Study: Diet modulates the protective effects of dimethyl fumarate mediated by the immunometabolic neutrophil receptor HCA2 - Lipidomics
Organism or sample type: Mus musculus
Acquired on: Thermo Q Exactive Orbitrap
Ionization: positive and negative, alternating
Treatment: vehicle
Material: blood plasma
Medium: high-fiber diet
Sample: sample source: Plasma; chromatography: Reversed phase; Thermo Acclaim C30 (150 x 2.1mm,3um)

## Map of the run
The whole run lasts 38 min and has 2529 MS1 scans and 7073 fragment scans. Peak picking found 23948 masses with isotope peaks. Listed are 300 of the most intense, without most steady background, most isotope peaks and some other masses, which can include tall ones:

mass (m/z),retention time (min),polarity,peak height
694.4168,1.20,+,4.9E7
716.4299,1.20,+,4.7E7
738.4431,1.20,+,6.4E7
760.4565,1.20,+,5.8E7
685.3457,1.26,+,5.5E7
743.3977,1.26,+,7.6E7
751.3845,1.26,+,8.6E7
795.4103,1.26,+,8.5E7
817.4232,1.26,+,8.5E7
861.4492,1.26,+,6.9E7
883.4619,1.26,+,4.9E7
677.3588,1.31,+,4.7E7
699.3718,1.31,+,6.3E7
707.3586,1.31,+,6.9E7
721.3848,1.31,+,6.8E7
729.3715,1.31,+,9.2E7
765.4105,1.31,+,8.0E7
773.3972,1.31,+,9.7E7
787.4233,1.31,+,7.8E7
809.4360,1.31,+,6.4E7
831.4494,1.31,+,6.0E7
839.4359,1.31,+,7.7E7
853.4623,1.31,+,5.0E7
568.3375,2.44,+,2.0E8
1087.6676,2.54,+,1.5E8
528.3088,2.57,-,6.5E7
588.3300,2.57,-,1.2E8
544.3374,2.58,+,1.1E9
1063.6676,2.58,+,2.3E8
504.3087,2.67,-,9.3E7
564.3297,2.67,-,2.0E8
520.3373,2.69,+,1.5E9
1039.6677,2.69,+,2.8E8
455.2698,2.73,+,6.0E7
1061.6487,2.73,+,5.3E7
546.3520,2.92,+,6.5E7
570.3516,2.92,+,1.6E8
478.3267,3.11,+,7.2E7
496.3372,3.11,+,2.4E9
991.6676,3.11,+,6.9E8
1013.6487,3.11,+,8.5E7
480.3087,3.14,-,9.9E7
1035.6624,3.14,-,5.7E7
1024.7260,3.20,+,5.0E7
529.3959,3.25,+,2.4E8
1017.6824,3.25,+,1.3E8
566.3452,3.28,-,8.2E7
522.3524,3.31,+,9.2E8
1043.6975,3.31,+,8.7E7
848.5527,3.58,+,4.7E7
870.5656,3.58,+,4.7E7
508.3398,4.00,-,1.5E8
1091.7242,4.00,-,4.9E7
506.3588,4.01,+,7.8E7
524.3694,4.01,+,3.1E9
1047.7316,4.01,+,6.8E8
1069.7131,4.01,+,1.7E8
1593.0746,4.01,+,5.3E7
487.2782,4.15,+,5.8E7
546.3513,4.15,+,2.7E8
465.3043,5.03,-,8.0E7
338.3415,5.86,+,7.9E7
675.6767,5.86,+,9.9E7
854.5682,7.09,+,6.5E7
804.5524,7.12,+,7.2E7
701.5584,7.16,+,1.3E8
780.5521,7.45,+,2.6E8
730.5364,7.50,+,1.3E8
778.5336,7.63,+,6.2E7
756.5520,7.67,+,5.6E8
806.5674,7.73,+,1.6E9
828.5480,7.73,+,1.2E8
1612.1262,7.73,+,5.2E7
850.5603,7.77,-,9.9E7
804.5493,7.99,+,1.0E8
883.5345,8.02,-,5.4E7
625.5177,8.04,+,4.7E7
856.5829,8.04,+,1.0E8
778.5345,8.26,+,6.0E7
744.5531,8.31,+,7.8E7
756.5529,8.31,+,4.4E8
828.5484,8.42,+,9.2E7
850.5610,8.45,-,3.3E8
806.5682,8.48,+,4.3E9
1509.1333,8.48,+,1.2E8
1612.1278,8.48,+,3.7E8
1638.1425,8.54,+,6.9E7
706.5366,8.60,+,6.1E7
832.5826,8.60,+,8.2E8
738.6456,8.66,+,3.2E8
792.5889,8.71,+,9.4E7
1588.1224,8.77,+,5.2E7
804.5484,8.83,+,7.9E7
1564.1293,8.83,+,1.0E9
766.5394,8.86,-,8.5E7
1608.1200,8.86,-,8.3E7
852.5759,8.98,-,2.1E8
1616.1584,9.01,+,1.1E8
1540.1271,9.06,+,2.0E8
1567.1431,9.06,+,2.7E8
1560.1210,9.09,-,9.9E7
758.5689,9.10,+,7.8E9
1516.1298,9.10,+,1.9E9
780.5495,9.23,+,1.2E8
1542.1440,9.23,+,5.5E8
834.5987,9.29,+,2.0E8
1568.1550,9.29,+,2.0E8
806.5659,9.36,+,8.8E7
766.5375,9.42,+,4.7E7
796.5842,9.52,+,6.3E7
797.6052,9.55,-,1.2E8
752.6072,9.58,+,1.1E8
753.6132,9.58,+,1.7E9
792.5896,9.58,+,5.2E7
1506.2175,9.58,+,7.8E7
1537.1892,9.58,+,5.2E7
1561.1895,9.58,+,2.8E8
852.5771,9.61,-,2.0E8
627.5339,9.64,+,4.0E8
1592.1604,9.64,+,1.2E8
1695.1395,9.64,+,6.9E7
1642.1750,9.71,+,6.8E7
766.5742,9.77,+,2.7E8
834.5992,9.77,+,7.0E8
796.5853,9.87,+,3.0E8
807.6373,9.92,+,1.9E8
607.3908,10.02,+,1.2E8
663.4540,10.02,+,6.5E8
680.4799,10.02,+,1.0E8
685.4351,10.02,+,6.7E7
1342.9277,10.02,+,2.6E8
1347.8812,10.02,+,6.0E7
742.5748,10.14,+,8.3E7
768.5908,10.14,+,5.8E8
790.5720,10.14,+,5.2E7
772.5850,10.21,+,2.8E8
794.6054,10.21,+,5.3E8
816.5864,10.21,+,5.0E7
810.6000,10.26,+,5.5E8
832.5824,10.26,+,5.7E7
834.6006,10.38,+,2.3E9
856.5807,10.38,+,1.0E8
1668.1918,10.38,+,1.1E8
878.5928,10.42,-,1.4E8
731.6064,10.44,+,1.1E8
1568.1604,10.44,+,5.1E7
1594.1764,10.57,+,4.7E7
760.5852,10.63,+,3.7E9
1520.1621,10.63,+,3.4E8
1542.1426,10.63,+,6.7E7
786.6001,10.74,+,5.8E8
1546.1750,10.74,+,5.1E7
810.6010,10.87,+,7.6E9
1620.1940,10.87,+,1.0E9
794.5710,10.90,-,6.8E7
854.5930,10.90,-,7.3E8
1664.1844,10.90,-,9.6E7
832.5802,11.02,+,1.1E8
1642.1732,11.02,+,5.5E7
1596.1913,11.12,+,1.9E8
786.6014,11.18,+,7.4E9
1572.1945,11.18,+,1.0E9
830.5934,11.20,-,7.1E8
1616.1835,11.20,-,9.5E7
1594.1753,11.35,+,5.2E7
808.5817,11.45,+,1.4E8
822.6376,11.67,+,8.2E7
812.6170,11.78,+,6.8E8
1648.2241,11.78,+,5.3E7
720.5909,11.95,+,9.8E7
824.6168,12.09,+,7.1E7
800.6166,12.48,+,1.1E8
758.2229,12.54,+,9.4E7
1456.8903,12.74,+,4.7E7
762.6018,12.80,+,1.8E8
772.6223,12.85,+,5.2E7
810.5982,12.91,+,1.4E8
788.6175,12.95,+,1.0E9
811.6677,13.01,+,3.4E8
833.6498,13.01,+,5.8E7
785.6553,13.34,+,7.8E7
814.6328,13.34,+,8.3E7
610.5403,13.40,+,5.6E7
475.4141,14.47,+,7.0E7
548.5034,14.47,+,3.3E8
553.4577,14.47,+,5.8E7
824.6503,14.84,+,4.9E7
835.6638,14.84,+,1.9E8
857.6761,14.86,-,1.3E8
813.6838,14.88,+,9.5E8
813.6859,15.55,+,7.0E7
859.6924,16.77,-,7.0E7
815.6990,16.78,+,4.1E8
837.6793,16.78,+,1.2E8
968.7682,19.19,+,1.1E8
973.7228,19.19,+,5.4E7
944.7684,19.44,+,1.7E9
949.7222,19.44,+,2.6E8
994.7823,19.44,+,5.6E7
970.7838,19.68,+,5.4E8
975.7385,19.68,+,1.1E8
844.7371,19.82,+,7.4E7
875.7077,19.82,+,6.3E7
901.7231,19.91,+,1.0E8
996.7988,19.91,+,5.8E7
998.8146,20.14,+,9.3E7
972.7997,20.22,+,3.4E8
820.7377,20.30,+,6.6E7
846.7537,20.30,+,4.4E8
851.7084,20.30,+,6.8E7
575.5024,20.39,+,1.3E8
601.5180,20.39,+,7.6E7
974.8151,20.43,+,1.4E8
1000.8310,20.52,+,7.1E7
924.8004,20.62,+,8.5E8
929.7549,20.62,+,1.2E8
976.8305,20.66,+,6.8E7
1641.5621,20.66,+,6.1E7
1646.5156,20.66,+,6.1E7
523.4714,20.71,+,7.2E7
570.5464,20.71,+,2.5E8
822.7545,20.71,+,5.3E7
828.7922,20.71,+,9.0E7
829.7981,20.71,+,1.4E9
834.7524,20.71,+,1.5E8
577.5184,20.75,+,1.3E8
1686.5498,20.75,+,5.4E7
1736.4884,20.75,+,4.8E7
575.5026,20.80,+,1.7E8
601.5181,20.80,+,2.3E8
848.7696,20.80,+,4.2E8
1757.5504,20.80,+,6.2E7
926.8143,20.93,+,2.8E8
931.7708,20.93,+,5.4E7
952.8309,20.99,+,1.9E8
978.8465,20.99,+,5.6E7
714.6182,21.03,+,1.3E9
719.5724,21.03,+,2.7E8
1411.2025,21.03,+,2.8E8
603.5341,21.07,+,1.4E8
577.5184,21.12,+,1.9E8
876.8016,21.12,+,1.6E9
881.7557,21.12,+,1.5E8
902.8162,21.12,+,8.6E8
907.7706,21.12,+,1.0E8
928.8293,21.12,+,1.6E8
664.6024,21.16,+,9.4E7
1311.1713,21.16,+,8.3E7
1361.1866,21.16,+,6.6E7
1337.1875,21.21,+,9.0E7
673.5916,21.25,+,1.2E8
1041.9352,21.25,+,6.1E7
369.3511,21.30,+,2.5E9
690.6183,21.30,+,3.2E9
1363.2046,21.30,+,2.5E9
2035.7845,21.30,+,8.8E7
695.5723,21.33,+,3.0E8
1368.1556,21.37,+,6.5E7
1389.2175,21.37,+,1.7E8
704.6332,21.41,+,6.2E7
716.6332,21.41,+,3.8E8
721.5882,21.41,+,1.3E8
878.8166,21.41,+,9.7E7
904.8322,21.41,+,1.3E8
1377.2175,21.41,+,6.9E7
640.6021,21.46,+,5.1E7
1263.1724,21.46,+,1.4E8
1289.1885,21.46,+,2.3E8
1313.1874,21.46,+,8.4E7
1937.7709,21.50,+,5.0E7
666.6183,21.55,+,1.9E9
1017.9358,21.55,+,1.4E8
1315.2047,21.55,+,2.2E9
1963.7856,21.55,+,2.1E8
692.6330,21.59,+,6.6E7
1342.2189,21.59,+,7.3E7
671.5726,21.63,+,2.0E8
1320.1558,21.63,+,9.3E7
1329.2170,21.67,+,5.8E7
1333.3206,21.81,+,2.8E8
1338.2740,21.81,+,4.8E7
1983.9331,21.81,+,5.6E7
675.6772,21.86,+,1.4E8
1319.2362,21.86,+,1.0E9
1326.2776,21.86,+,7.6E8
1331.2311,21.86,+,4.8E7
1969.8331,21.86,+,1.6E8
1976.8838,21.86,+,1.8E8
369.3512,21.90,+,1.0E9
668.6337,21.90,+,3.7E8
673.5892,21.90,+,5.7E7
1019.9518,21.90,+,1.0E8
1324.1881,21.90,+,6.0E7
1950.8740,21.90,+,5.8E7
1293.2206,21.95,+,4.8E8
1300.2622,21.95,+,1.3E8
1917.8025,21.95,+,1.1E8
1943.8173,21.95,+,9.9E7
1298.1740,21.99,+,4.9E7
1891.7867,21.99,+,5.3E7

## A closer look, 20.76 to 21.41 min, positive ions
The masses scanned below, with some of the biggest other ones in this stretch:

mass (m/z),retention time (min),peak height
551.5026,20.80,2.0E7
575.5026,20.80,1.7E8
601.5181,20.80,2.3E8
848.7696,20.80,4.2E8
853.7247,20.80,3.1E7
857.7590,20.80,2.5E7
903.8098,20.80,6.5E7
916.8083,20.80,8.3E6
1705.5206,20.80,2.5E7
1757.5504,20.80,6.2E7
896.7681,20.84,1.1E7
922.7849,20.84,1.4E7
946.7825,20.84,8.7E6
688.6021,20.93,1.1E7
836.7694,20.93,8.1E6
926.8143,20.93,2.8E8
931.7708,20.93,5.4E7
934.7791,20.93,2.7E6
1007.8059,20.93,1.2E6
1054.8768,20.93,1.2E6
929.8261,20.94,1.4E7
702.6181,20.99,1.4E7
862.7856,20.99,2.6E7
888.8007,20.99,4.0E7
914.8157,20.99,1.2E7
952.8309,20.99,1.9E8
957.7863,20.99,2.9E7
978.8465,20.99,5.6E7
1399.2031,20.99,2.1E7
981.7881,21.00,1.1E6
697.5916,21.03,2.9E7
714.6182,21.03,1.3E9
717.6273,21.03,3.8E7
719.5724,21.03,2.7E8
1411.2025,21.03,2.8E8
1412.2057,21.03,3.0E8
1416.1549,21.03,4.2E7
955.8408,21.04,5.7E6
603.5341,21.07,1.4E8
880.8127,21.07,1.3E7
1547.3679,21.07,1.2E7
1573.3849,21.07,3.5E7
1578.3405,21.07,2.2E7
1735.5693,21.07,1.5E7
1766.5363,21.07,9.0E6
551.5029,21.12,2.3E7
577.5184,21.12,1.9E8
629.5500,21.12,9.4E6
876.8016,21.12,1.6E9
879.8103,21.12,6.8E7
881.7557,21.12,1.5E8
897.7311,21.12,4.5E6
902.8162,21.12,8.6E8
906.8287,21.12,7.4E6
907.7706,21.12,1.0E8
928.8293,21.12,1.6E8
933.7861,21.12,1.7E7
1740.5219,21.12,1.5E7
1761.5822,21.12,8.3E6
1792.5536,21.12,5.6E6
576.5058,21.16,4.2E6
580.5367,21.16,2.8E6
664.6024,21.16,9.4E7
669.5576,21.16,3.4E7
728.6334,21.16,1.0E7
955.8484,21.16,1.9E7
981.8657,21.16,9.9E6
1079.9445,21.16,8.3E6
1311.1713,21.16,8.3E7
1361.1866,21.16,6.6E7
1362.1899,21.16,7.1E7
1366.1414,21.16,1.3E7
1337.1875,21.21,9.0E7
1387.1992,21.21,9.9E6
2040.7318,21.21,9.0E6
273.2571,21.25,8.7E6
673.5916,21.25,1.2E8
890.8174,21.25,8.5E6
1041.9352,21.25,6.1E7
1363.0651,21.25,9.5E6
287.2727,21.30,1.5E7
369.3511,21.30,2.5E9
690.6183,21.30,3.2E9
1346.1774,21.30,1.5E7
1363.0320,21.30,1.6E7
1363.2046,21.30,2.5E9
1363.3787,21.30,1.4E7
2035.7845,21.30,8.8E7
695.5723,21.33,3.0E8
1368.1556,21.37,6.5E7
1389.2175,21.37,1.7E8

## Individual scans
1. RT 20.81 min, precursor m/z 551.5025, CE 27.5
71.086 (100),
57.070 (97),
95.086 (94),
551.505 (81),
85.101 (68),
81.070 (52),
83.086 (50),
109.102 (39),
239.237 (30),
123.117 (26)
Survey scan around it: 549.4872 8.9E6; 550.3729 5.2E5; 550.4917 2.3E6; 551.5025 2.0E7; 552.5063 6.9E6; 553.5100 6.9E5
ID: The ion is C35H67O4+. Class: Glycerolipids.
Peak formulas, by exact mass:
  m/z 57.070 C4H9+
  m/z 71.086 C5H11+
  m/z 81.070 C6H9+
  m/z 83.086 C6H11+
  m/z 85.101 C6H13+
  m/z 95.086 C7H11+
  m/z 109.102 C8H13+
  m/z 123.117 C9H15+
  m/z 239.237 C16H31O+
  m/z 551.505 precursor

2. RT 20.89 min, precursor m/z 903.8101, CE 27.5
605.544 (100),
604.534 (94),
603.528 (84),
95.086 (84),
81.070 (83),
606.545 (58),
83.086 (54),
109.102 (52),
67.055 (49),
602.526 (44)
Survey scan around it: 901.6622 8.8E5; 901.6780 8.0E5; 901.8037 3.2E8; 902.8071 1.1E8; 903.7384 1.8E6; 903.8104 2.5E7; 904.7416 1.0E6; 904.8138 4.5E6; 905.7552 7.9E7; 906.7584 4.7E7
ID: The ion is C56H107N2O6+. Another ion of the same compound would help confirm this.
Peak formulas, by exact mass:
  m/z 67.055 C5H7+
  m/z 81.070 C6H9+
  m/z 83.086 C6H11+
  m/z 95.086 C7H11+
  m/z 109.102 C8H13+
  m/z 603.528 C34H71N2O6+
  m/z 604.534 C38H70NO4+
  m/z 605.544 C34H73N2O6+
  m/z 606.545 C38H72NO4+

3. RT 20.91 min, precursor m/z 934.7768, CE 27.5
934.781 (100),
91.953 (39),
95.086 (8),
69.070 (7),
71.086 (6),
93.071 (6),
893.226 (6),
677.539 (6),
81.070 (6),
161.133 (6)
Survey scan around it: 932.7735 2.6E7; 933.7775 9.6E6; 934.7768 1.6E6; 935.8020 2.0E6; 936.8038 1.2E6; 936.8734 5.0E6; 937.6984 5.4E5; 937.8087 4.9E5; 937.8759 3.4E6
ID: Best ion formula, uncertain: C58H105NNaO6+. Another ion of the same compound would help confirm this.

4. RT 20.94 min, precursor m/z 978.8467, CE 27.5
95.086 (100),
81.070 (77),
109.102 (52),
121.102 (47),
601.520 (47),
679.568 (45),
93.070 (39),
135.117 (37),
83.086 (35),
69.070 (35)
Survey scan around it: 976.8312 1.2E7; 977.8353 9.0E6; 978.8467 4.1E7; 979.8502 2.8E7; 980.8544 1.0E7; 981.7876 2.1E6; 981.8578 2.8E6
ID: Lipid: TG 60:7 (C63H108O6, [M+NH4]+). Sum composition; the individual chains are not resolved.
Peak formulas, by exact mass:
  m/z 69.070 C5H9+
  m/z 81.070 C6H9+
  m/z 83.086 C6H11+
  m/z 93.070 C7H9+
  m/z 95.086 C7H11+
  m/z 109.102 C8H13+
  m/z 121.102 C9H13+
  m/z 135.117 C10H15+
  m/z 601.520 C39H69O4+
  m/z 679.568 C45H75O4+

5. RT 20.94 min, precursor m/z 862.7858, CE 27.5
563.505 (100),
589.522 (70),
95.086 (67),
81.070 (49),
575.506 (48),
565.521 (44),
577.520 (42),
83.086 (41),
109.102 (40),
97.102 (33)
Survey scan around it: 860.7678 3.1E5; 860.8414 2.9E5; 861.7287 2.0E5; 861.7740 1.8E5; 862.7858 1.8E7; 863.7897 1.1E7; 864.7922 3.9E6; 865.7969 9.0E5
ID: triacylglycerol; TG 51:2; C54H100O6; [M+NH4]+. Sum composition; the individual chains are not resolved.
Peak formulas, by exact mass:
  m/z 81.070 C6H9+
  m/z 83.086 C6H11+
  m/z 95.086 C7H11+
  m/z 97.102 C7H13+
  m/z 109.102 C8H13+
  m/z 563.505 C36H67O4+
  m/z 565.521 C36H69O4+
  m/z 575.506 C37H67O4+
  m/z 577.520 C37H69O4+
  m/z 589.522 C38H69O4+

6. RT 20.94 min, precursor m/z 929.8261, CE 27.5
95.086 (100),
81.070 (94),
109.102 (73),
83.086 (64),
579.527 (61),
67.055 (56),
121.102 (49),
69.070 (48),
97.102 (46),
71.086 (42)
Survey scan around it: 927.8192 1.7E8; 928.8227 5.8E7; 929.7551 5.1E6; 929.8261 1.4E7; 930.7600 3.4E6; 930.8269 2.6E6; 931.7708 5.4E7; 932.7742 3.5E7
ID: The ion is C58H109N2O6+. Another ion of the same compound would help confirm this.
Peak formulas, by exact mass:
  m/z 67.055 C5H7+
  m/z 69.070 C5H9+
  m/z 71.086 C5H11+
  m/z 81.070 C6H9+
  m/z 83.086 C6H11+
  m/z 95.086 C7H11+
  m/z 97.102 C7H13+
  m/z 109.102 C8H13+
  m/z 121.102 C9H13+

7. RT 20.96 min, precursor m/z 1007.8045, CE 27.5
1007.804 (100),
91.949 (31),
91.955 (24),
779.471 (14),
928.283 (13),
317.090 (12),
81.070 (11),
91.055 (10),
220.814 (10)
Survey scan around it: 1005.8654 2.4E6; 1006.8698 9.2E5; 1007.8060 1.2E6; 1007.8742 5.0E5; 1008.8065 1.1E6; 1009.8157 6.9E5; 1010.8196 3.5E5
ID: Best ion formula, uncertain: C65H108NaO6+. Another ion of the same compound would help confirm this.

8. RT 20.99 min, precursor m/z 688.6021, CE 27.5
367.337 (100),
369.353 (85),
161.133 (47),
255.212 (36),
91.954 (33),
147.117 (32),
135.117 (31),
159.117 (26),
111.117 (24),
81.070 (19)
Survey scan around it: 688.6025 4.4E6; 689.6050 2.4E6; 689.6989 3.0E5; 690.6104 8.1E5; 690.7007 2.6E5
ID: Fragments are those of a cholesteryl ester. Mass fits CE 20:5, C47H74O2, as [M+NH4]+. Double-bond position and branching are not determined.
Peak formulas, by exact mass:
  m/z 81.070 C6H9+
  m/z 111.117 C8H15+
  m/z 135.117 C10H15+
  m/z 147.117 C11H15+
  m/z 159.117 C12H15+
  m/z 161.133 C12H17+
  m/z 255.212 C19H27+
  m/z 367.337 C27H43+
  m/z 369.353 C27H45+

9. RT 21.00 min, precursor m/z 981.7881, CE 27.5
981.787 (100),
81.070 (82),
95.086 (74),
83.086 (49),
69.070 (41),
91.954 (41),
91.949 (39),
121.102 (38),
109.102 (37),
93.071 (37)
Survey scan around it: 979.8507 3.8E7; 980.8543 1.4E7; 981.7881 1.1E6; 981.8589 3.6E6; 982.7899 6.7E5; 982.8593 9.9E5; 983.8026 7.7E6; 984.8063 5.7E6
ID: Best ion formula, uncertain: C63H106NaO6+. The spectrum may be mixed.
Peak formulas, by exact mass:
  m/z 69.070 C5H9+
  m/z 81.070 C6H9+
  m/z 83.086 C6H11+
  m/z 93.071 C7H9+
  m/z 95.086 C7H11+
  m/z 109.102 C8H13+
  m/z 121.102 C9H13+
  m/z 981.787 precursor

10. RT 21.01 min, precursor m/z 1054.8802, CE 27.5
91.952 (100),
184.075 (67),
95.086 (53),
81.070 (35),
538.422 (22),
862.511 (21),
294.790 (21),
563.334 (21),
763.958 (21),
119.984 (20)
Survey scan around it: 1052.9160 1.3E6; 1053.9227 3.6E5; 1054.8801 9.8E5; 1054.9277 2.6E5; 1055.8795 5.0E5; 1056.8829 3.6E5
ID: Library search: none. No formula scored well. Low-mass fragments fit 95.086 C7H11+, 81.070 C6H9+.

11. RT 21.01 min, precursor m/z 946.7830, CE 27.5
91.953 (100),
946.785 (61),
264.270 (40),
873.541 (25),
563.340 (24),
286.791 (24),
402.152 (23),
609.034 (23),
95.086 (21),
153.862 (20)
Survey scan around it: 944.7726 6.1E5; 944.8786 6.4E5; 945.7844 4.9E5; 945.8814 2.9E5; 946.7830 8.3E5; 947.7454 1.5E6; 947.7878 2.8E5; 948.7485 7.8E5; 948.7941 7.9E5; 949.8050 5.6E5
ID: Best ion formula, uncertain: C59H105NNaO6+. Another ion of the same compound would help confirm this. Some main peaks are unassigned, so the spectrum may be mixed.

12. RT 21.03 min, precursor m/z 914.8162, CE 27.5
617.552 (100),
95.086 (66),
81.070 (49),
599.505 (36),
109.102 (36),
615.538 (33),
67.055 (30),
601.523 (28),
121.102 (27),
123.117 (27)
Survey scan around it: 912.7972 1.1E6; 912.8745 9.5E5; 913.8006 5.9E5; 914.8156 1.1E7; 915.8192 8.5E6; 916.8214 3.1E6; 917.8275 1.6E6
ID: [M+NH4]+ of TG 55:4, C58H104O6 (rule-based lipid annotation). Only the total of carbons and double bonds is known.
Peak formulas, by exact mass:
  m/z 67.055 C5H7+
  m/z 81.070 C6H9+
  m/z 95.086 C7H11+
  m/z 109.102 C8H13+
  m/z 121.102 C9H13+
  m/z 123.117 C9H15+
  m/z 599.505 C39H67O4+
  m/z 601.523 C39H69O4+
  m/z 615.538 C40H71O4+
  m/z 617.552 C40H73O4+

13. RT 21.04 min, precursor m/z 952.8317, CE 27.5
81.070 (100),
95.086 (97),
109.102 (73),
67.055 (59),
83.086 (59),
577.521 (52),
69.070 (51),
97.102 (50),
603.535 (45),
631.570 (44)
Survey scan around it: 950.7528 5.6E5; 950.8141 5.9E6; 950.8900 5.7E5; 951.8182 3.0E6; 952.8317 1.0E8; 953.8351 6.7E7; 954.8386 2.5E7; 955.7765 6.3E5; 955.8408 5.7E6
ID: Lipid: TG 58:6 (C61H106O6, [M+NH4]+). Only the total of carbons and double bonds is known.
Peak formulas, by exact mass:
  m/z 67.055 C5H7+
  m/z 69.070 C5H9+
  m/z 81.070 C6H9+
  m/z 83.086 C6H11+
  m/z 95.086 C7H11+
  m/z 97.102 C7H13+
  m/z 109.102 C8H13+
  m/z 577.521 C37H69O4+
  m/z 603.535 C39H71O4+
  m/z 631.570 C41H75O4+

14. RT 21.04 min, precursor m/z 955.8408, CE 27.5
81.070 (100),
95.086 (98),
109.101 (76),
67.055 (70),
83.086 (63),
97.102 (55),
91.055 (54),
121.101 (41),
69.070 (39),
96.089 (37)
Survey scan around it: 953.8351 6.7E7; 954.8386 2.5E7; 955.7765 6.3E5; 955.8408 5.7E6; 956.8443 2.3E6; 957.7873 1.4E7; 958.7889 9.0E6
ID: The ion is C60H111N2O6+. Another ion of the same compound would help confirm this.
Peak formulas, by exact mass:
  m/z 67.055 C5H7+
  m/z 69.070 C5H9+
  m/z 81.070 C6H9+
  m/z 83.086 C6H11+
  m/z 91.055 C7H7+
  m/z 95.086 C7H11+
  m/z 97.102 C7H13+
  m/z 109.101 C8H13+
  m/z 121.101 C9H13+

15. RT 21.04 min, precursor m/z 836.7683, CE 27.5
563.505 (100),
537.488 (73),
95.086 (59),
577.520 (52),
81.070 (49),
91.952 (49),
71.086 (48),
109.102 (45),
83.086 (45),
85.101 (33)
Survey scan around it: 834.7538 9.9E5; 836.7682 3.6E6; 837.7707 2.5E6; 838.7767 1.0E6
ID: Lipid: TG 49:1 (C52H98O6, [M+NH4]+). Only the total of carbons and double bonds is known.
Peak formulas, by exact mass:
  m/z 71.086 C5H11+
  m/z 81.070 C6H9+
  m/z 83.086 C6H11+
  m/z 85.101 C6H13+
  m/z 95.086 C7H11+
  m/z 109.102 C8H13+
  m/z 537.488 C34H65O4+
  m/z 563.505 C36H67O4+
  m/z 577.520 C37H69O4+

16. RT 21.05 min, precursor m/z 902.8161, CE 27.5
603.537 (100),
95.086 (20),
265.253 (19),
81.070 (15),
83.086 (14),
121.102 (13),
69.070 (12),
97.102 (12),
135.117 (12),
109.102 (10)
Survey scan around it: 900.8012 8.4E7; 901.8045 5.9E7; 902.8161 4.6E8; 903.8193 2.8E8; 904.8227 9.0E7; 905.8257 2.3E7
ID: Lipid: TG 54:3 (C57H104O6, [M+NH4]+).
Peak formulas, by exact mass:
  m/z 69.070 C5H9+
  m/z 81.070 C6H9+
  m/z 83.086 C6H11+
  m/z 95.086 C7H11+
  m/z 97.102 C7H13+
  m/z 109.102 C8H13+
  m/z 121.102 C9H13+
  m/z 135.117 C10H15+
  m/z 265.253 C18H33O+
  m/z 603.537 C39H71O4+

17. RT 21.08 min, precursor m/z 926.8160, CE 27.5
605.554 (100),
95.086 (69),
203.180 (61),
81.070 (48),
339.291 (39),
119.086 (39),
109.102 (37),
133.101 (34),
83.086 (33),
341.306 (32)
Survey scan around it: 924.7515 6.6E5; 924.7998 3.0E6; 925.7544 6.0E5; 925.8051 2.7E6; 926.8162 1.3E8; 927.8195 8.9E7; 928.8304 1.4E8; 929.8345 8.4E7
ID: [M+NH4]+ of TG 56:5, C59H104O6 (rule-based lipid annotation).
Peak formulas, by exact mass:
  m/z 81.070 C6H9+
  m/z 83.086 C6H11+
  m/z 95.086 C7H11+
  m/z 109.102 C8H13+
  m/z 119.086 C9H11+
  m/z 133.101 C10H13+
  m/z 203.180 C15H23+
  m/z 339.291 C21H39O3+
  m/z 341.306 C21H41O3+
  m/z 605.554 C39H73O4+

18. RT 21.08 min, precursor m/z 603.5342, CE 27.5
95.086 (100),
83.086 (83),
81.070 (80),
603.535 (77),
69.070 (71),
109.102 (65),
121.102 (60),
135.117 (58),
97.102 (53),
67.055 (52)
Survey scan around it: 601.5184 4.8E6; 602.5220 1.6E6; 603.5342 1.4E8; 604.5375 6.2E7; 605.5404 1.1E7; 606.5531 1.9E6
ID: The ion is C39H71O4+.
Peak formulas, by exact mass:
  m/z 67.055 C5H7+
  m/z 69.070 C5H9+
  m/z 81.070 C6H9+
  m/z 83.086 C6H11+
  m/z 95.086 C7H11+
  m/z 97.102 C7H13+
  m/z 109.102 C8H13+
  m/z 121.102 C9H13+
  m/z 135.117 C10H15+
  m/z 603.535 precursor

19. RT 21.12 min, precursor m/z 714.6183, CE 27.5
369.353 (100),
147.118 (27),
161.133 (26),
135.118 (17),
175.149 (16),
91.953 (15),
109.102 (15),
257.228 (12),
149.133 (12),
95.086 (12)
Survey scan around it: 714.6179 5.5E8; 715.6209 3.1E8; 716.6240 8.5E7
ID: Lipid: CE 22:6 (C49H76O2, [M+NH4]+). Double-bond position and branching are not determined.
Peak formulas, by exact mass:
  m/z 95.086 C7H11+
  m/z 109.102 C8H13+
  m/z 135.118 C10H15+
  m/z 147.118 C11H15+
  m/z 149.133 C11H17+
  m/z 161.133 C12H17+
  m/z 175.149 C13H19+
  m/z 257.228 C19H29+
  m/z 369.353 C27H45+

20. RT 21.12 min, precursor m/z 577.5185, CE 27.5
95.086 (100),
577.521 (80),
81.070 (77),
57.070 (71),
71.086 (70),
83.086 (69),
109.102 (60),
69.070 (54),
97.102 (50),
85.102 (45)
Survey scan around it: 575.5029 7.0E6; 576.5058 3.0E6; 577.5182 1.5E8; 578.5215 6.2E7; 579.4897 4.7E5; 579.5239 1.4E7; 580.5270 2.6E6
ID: The ion is C37H69O4+. Class: Glycerolipids.
Peak formulas, by exact mass:
  m/z 57.070 C4H9+
  m/z 69.070 C5H9+
  m/z 71.086 C5H11+
  m/z 81.070 C6H9+
  m/z 83.086 C6H11+
  m/z 85.102 C6H13+
  m/z 95.086 C7H11+
  m/z 97.102 C7H13+
  m/z 109.102 C8H13+
  m/z 577.521 precursor

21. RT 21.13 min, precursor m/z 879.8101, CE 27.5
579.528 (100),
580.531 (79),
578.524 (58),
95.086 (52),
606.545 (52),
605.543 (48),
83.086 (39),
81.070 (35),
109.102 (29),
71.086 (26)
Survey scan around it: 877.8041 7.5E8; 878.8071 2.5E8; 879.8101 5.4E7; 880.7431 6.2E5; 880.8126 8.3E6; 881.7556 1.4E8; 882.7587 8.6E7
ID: The ion is C54H107N2O6+. Another ion of the same compound would help confirm this.
Peak formulas, by exact mass:
  m/z 71.086 C5H11+
  m/z 81.070 C6H9+
  m/z 83.086 C6H11+
  m/z 95.086 C7H11+
  m/z 109.102 C8H13+
  m/z 580.531 C36H70NO4+
  m/z 605.543 C34H73N2O6+
  m/z 606.545 C38H72NO4+

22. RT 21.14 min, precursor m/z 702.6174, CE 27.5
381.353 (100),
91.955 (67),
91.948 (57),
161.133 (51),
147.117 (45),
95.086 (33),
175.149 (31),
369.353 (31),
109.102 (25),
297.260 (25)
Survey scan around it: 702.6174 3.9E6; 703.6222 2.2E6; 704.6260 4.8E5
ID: [M+NH4]+ of C48H76O2; a weak lead is SE 28:1/20:5, CCC=CCC=CCC=CCC=CCC=CCCCC(=O)OC1CCC2(C)C(=CCC3C2CCC2(C)C(C(C)CCC(C)C(C)C)CCC32)C1 or something close to it. Class: Steroids and steroid derivatives. A better scan would help confirm this.
Peak formulas, by exact mass:
  m/z 95.086 C7H11+
  m/z 109.102 C8H13+
  m/z 147.117 C11H15+
  m/z 161.133 C12H17+
  m/z 175.149 C13H19+
  m/z 297.260 C22H33+
  m/z 369.353 C27H45+
  m/z 381.353 C28H45+

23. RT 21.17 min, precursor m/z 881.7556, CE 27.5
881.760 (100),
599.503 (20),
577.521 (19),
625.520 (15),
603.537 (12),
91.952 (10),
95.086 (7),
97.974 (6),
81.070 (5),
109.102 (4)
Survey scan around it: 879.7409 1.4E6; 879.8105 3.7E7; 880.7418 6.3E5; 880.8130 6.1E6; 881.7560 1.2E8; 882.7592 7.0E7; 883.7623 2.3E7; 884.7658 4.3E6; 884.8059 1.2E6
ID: Ion C55H102NaO6+, likely [M+Na]+ of C55H102O6; structure open. Class: Glycerolipids.
Peak formulas, by exact mass:
  m/z 81.070 C6H9+
  m/z 95.086 C7H11+
  m/z 109.102 C8H13+
  m/z 625.520 C39H70NaO4+
  m/z 881.760 precursor

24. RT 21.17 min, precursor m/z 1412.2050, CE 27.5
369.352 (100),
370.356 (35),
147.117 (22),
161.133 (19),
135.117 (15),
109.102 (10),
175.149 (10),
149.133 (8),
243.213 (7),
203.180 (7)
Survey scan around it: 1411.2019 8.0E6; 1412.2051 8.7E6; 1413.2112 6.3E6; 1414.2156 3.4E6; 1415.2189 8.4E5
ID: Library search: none. No formula scored well. Low-mass fragments fit 149.133 C11H17+, 147.117 C11H15+, 135.117 C10H15+, 109.102 C8H13+.

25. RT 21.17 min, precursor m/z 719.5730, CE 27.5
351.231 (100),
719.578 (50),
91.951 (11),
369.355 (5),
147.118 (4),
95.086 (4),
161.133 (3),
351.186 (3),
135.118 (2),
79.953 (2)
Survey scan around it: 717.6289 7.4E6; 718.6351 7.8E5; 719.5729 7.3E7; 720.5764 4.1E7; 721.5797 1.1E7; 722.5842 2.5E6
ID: Appears at about the same time as scan 19, and the two masses fit one molecule, C49H76O2, as [M+NH4]+ there and [M+Na]+ here. Likely the lipid CE 22:6 (C49H76O2, [M+Na]+).
Peak formulas, by exact mass:
  m/z 147.118 C11H15+
  m/z 369.355 C27H45+
  m/z 719.578 precursor

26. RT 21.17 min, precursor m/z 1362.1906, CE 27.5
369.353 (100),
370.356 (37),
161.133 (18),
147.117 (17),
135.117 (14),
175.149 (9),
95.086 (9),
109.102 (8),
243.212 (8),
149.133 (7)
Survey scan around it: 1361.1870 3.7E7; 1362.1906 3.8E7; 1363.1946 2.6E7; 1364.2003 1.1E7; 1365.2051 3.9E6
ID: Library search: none. No formula scored well. Low-mass fragments fit 161.133 C12H17+, 147.117 C11H15+, 135.117 C10H15+, 109.102 C8H13+, 95.086 C7H11+.

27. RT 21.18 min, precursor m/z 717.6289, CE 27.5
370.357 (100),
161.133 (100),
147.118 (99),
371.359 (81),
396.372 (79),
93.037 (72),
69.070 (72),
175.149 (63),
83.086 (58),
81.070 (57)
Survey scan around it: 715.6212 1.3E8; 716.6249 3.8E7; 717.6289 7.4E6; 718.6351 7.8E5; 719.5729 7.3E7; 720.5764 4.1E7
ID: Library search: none. No formula scored well. Low-mass fragments fit 161.133 C12H17+, 147.118 C11H15+, 83.086 C6H11+, 81.070 C6H9+, 69.070 C5H9+.

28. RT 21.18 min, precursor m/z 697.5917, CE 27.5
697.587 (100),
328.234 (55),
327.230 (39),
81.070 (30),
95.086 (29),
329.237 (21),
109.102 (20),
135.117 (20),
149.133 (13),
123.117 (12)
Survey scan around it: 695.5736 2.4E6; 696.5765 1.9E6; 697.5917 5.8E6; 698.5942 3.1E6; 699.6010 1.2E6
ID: Appears at about the same time as scan 19, and together they fit one molecule, C49H76O2, as [M+NH4]+ there and [M+H]+ here. Going by this scan only: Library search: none. No formula scored well. Low-mass fragments fit 149.133 C11H17+, 135.117 C10H15+, 123.117 C9H15+, 109.102 C8H13+, 95.086 C7H11+, 81.070 C6H9+.

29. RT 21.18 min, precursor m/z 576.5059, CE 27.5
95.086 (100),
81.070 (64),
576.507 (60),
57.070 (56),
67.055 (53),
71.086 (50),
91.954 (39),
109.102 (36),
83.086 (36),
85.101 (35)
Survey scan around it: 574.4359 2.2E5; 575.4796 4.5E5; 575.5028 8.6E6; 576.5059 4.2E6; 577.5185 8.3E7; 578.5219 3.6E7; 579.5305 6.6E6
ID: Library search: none. No formula scored well. Low-mass fragments fit 109.102 C8H13+, 95.086 C7H11+, 85.101 C6H13+, 83.086 C6H11+, 81.070 C6H9+, 71.086 C5H11+, 67.055 C5H7+, 57.070 C4H9+.

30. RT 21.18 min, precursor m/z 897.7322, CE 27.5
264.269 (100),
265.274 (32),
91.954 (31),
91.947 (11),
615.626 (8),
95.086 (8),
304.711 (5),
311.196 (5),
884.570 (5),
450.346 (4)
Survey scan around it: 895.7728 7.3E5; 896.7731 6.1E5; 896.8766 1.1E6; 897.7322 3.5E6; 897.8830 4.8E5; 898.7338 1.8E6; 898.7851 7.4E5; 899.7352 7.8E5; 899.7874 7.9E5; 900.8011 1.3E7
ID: Comes out with scan 23, and together they fit one molecule, C55H102O6, as [M+Na]+ there and [M+K]+ here. The ion is then C55H102KO6+.

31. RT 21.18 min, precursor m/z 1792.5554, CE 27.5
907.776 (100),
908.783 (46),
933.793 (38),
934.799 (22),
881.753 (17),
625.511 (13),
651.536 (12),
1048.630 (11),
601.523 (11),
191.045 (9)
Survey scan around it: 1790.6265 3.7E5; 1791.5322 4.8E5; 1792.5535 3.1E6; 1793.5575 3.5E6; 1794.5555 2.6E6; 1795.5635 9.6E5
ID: Comes out with scan 16, and the two masses fit one molecule, C57H104O6, as [M+NH4]+ there and [2M+Na]+ here. The ion is then C114H208NaO12+.

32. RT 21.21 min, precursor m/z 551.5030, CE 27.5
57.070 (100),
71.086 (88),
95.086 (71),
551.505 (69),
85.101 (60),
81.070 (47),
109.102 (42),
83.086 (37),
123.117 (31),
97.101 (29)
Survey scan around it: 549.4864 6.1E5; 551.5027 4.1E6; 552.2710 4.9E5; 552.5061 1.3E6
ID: The ion is C35H67O4+. Class: Glycerolipids.
Peak formulas, by exact mass:
  m/z 57.070 C4H9+
  m/z 71.086 C5H11+
  m/z 81.070 C6H9+
  m/z 83.086 C6H11+
  m/z 85.101 C6H13+
  m/z 95.086 C7H11+
  m/z 97.101 C7H13+
  m/z 109.102 C8H13+
  m/z 123.117 C9H15+
  m/z 551.505 precursor

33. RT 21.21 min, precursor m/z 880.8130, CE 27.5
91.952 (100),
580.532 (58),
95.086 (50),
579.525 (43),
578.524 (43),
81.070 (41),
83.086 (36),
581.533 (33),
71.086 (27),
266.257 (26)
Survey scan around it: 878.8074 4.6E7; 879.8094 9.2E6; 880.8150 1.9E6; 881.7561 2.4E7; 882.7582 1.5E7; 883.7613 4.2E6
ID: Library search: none. No formula scored well. Low-mass fragments fit 95.086 C7H11+, 83.086 C6H11+, 81.070 C6H9+, 71.086 C5H11+.

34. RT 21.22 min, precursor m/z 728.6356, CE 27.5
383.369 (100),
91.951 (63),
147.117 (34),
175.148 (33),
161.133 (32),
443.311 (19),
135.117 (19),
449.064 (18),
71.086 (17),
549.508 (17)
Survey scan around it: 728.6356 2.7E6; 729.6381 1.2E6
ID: [M+NH4]+ of C50H78O2; a weak lead is CCC=CCC=CCC=CCC=CCC=CCCCCCC(=O)OC1CCC2(C)C(=CCC3C2CCC2(C)C(C(C)C=CC(C)C(C)C)CCC32)C1 or something close to it.
Peak formulas, by exact mass:
  m/z 71.086 C5H11+
  m/z 135.117 C10H15+
  m/z 147.117 C11H15+
  m/z 161.133 C12H17+
  m/z 175.148 C13H19+
  m/z 383.369 C28H47+
  m/z 549.508 C39H65O+
Structure candidates for C50H78O2 [M+NH4]+, most likely first:
  CCC=CCC=CCC=CCC=CCC=CCCCCCC(=O)OC1CCC2(C)C(=CCC3C2CCC2(C)C(C(C)C=CC(C)C(C)C)CCC32)C1: 29%
  SE 28:1/22:6, CCC=CCC=CCC=CCC=CCC=CCC=CCCC(=O)OC1CCC2(C)C(=CCC3C2CCC2(C)C(C(C)CCC(C)C(C)C)CCC32)C1: 8%
  something else: 63%

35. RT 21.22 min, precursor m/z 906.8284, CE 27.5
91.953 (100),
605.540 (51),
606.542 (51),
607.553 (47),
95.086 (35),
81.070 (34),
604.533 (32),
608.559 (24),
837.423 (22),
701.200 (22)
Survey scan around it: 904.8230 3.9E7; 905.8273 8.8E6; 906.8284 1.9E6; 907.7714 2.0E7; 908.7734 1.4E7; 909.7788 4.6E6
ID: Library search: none. No formula scored well. Low-mass fragments fit 95.086 C7H11+, 81.070 C6H9+.

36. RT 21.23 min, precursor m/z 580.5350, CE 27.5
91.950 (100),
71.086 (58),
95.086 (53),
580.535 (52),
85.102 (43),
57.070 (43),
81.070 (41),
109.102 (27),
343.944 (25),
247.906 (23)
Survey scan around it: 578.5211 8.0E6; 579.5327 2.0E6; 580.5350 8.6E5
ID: Best ion formula, uncertain: C37H71O4+. The selected precursor is its M+1 isotope peak.

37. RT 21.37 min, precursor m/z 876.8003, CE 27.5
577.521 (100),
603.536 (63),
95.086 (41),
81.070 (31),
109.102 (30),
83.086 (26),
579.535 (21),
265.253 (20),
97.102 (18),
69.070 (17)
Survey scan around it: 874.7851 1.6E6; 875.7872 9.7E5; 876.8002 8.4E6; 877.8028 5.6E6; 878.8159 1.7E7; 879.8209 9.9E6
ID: This mass peaks at the same time as that of scan 23, and the two masses fit one molecule, C55H102O6, as [M+Na]+ there and [M+NH4]+ here. triacylglycerol; TG 52:2; C55H102O6; [M+NH4]+. Only the total of carbons and double bonds is known.
Peak formulas, by exact mass:
  m/z 69.070 C5H9+
  m/z 81.070 C6H9+
  m/z 83.086 C6H11+
  m/z 95.086 C7H11+
  m/z 97.102 C7H13+
  m/z 109.102 C8H13+
  m/z 265.253 C18H33O+
  m/z 577.521 C37H69O4+
  m/z 579.535 C37H71O4+
  m/z 603.536 C39H71O4+

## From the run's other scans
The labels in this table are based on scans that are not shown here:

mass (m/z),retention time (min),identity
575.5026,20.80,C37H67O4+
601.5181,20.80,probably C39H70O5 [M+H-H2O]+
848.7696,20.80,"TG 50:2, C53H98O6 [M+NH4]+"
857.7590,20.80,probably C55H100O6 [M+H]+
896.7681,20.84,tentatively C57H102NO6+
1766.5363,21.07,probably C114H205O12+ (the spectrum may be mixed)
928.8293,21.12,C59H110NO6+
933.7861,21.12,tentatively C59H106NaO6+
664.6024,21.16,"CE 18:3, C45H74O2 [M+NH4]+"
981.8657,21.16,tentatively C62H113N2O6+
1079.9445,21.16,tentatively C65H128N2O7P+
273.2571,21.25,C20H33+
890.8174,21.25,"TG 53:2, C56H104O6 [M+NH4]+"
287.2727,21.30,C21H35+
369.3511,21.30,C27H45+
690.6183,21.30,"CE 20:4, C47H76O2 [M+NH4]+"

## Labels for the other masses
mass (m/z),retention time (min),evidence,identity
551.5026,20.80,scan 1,C35H67O4+
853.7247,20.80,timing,probably [M+Na]+ of the molecule that gives 848.7696 (TG 50:2)
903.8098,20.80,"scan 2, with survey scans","probably an isotope peak of 900.8000, and not the ion that its scan alone suggests"
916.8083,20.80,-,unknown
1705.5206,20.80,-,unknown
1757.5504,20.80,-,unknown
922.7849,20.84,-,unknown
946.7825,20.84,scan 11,tentatively C59H105NNaO6+ (the spectrum may be mixed)
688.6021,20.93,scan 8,"CE 20:5, C47H74O2 [M+NH4]+"
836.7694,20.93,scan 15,"TG 49:1, C52H98O6 [M+NH4]+"
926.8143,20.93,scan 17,"TG 56:5, C59H104O6 [M+NH4]+"
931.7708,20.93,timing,probably [M+Na]+ of the molecule that gives 926.8143 (TG 56:5)
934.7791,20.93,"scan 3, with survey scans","probably an isotope peak of 931.7708, and not the ion that its scan alone suggests"
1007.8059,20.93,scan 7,tentatively C65H108NaO6+
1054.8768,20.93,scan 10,unknown
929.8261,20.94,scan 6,probably C58H109N2O6+
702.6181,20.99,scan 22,"tentatively SE 28:1/20:5 or an isomer, C48H76O2 [M+NH4]+"
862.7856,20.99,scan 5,"TG 51:2, C54H100O6 [M+NH4]+"
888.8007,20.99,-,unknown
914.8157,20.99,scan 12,"TG 55:4, C58H104O6 [M+NH4]+"
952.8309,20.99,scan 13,"TG 58:6, C61H106O6 [M+NH4]+"
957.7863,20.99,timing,probably [M+Na]+ of the molecule that gives 952.8309 (TG 58:6)
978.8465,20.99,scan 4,"TG 60:7, C63H108O6 [M+NH4]+"
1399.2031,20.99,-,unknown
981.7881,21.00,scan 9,tentatively C63H106NaO6+ (the spectrum may be mixed)
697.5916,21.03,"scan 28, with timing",probably [M+H]+ of the molecule that gives 714.6182 (CE 22:6)
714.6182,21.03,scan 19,"CE 22:6, C49H76O2 [M+NH4]+"
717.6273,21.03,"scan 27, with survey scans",probably an isotope peak of 714.6182
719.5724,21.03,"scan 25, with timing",probably [M+Na]+ of the molecule that gives 714.6182 (CE 22:6)
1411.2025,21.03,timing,probably [2M+NH4]+ of the molecule that gives 714.6182 (CE 22:6)
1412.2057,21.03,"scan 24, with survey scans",probably an isotope peak of 1411.2025
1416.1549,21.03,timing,probably [2M+Na]+ of the molecule that gives 714.6182 (CE 22:6)
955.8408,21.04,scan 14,probably C60H111N2O6+
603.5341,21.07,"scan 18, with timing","C39H71O4+, probably an in-source fragment of the molecule that gives 876.8016 (TG 52:2)"
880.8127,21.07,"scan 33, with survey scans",probably an isotope peak of 876.8016
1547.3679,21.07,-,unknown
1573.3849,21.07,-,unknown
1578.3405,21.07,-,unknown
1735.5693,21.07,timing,probably [2M+NH4]+ of the molecule that gives 876.8016 (TG 52:2)
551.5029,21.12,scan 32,C35H67O4+
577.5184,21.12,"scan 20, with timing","C37H69O4+, probably an in-source fragment of the molecule that gives 876.8016 (TG 52:2)"
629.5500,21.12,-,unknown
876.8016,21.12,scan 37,"TG 52:2, C55H102O6 [M+NH4]+"
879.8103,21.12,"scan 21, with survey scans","probably an isotope peak of 876.8016, and not the ion that its scan alone suggests"
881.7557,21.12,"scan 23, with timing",probably [M+Na]+ of the molecule that gives 876.8016 (TG 52:2)
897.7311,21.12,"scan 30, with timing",probably [M+K]+ of the molecule that gives 876.8016 (TG 52:2)
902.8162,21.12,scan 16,"TG 54:3, C57H104O6 [M+NH4]+"
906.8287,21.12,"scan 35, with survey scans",probably an isotope peak of 902.8162
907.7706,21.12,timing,probably [M+Na]+ of the molecule that gives 902.8162 (TG 54:3)
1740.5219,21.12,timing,probably [2M+Na]+ of the molecule that gives 876.8016 (TG 52:2)
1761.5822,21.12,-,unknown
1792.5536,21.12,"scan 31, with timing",probably [2M+Na]+ of the molecule that gives 902.8162 (TG 54:3)
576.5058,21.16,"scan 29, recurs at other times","unknown (perhaps background, or a peak's tail)"
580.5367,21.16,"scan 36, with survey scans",probably an isotope peak of 579.5312
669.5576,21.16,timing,probably [M+Na]+ of the molecule that gives 664.6024 (CE 18:3)
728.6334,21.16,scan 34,"tentatively CCC=CCC=CCC=CCC=CCC=CCCCCCC(=O)OC1CCC2(C)C(=CCC3C2CCC2(C)C(C(C)C=CC(C)C(C)C)CCC32)C1 or an isomer, C50H78O2 [M+NH4]+"
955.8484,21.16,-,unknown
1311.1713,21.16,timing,probably [2M+NH4]+ of the molecule that gives 664.6024 (CE 18:3)
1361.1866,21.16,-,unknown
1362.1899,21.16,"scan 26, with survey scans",probably an isotope peak of 1361.1866
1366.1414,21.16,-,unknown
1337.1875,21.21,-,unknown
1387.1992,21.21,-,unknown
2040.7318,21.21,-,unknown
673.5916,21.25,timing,probably [M+H]+ of the molecule that gives 690.6183 (CE 20:4)
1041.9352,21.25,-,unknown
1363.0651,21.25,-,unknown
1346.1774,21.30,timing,probably [2M+H]+ of the molecule that gives 690.6183 (CE 20:4)
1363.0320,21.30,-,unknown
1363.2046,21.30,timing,probably [2M+NH4]+ of the molecule that gives 690.6183 (CE 20:4)
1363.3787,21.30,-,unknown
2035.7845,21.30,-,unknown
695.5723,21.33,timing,probably [M+Na]+ of the molecule that gives 690.6183 (CE 20:4)
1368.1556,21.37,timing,probably [2M+Na]+ of the molecule that gives 690.6183 (CE 20:4)
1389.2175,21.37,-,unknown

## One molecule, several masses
- At 20.80 min, 2 masses probably come from one molecule, TG 50:2 (C53H98O6): 848.7696 [M+NH4]+ and 853.7247 [M+Na]+.
- At 20.93 min, 2 masses probably come from one molecule, TG 56:5 (C59H104O6): 926.8143 [M+NH4]+ and 931.7708 [M+Na]+.
- At 20.99 min, 2 masses probably come from one molecule, TG 58:6 (C61H106O6): 952.8309 [M+NH4]+ and 957.7863 [M+Na]+.
- At 21.03 min, 5 masses probably come from one molecule, CE 22:6 (C49H76O2): 714.6182 [M+NH4]+, 697.5916 [M+H]+, 719.5724 [M+Na]+, 1416.1549 [2M+Na]+ and 1411.2025 [2M+NH4]+.
- At 21.12 min, 7 masses probably come from one molecule, TG 52:2 (C55H102O6): 876.8016 [M+NH4]+, 881.7557 [M+Na]+, 897.7311 [M+K]+, 1740.5219 [2M+Na]+, 1735.5693 [2M+NH4]+, 577.5184 fragment and 603.5341 fragment.
- At 21.12 min, 3 masses probably come from one molecule, TG 54:3 (C57H104O6): 902.8162 [M+NH4]+, 907.7706 [M+Na]+ and 1792.5536 [2M+Na]+.
- At 21.16 min, 3 masses probably come from one molecule, CE 18:3 (C45H74O2): 664.6024 [M+NH4]+, 669.5576 [M+Na]+ and 1311.1713 [2M+NH4]+.
- At 21.30 min, 6 masses probably come from one molecule, CE 20:4 (C47H76O2): 690.6183 [M+NH4]+, 673.5916 [M+H]+, 695.5723 [M+Na]+, 1346.1774 [2M+H]+, 1368.1556 [2M+Na]+ and 1363.2046 [2M+NH4]+.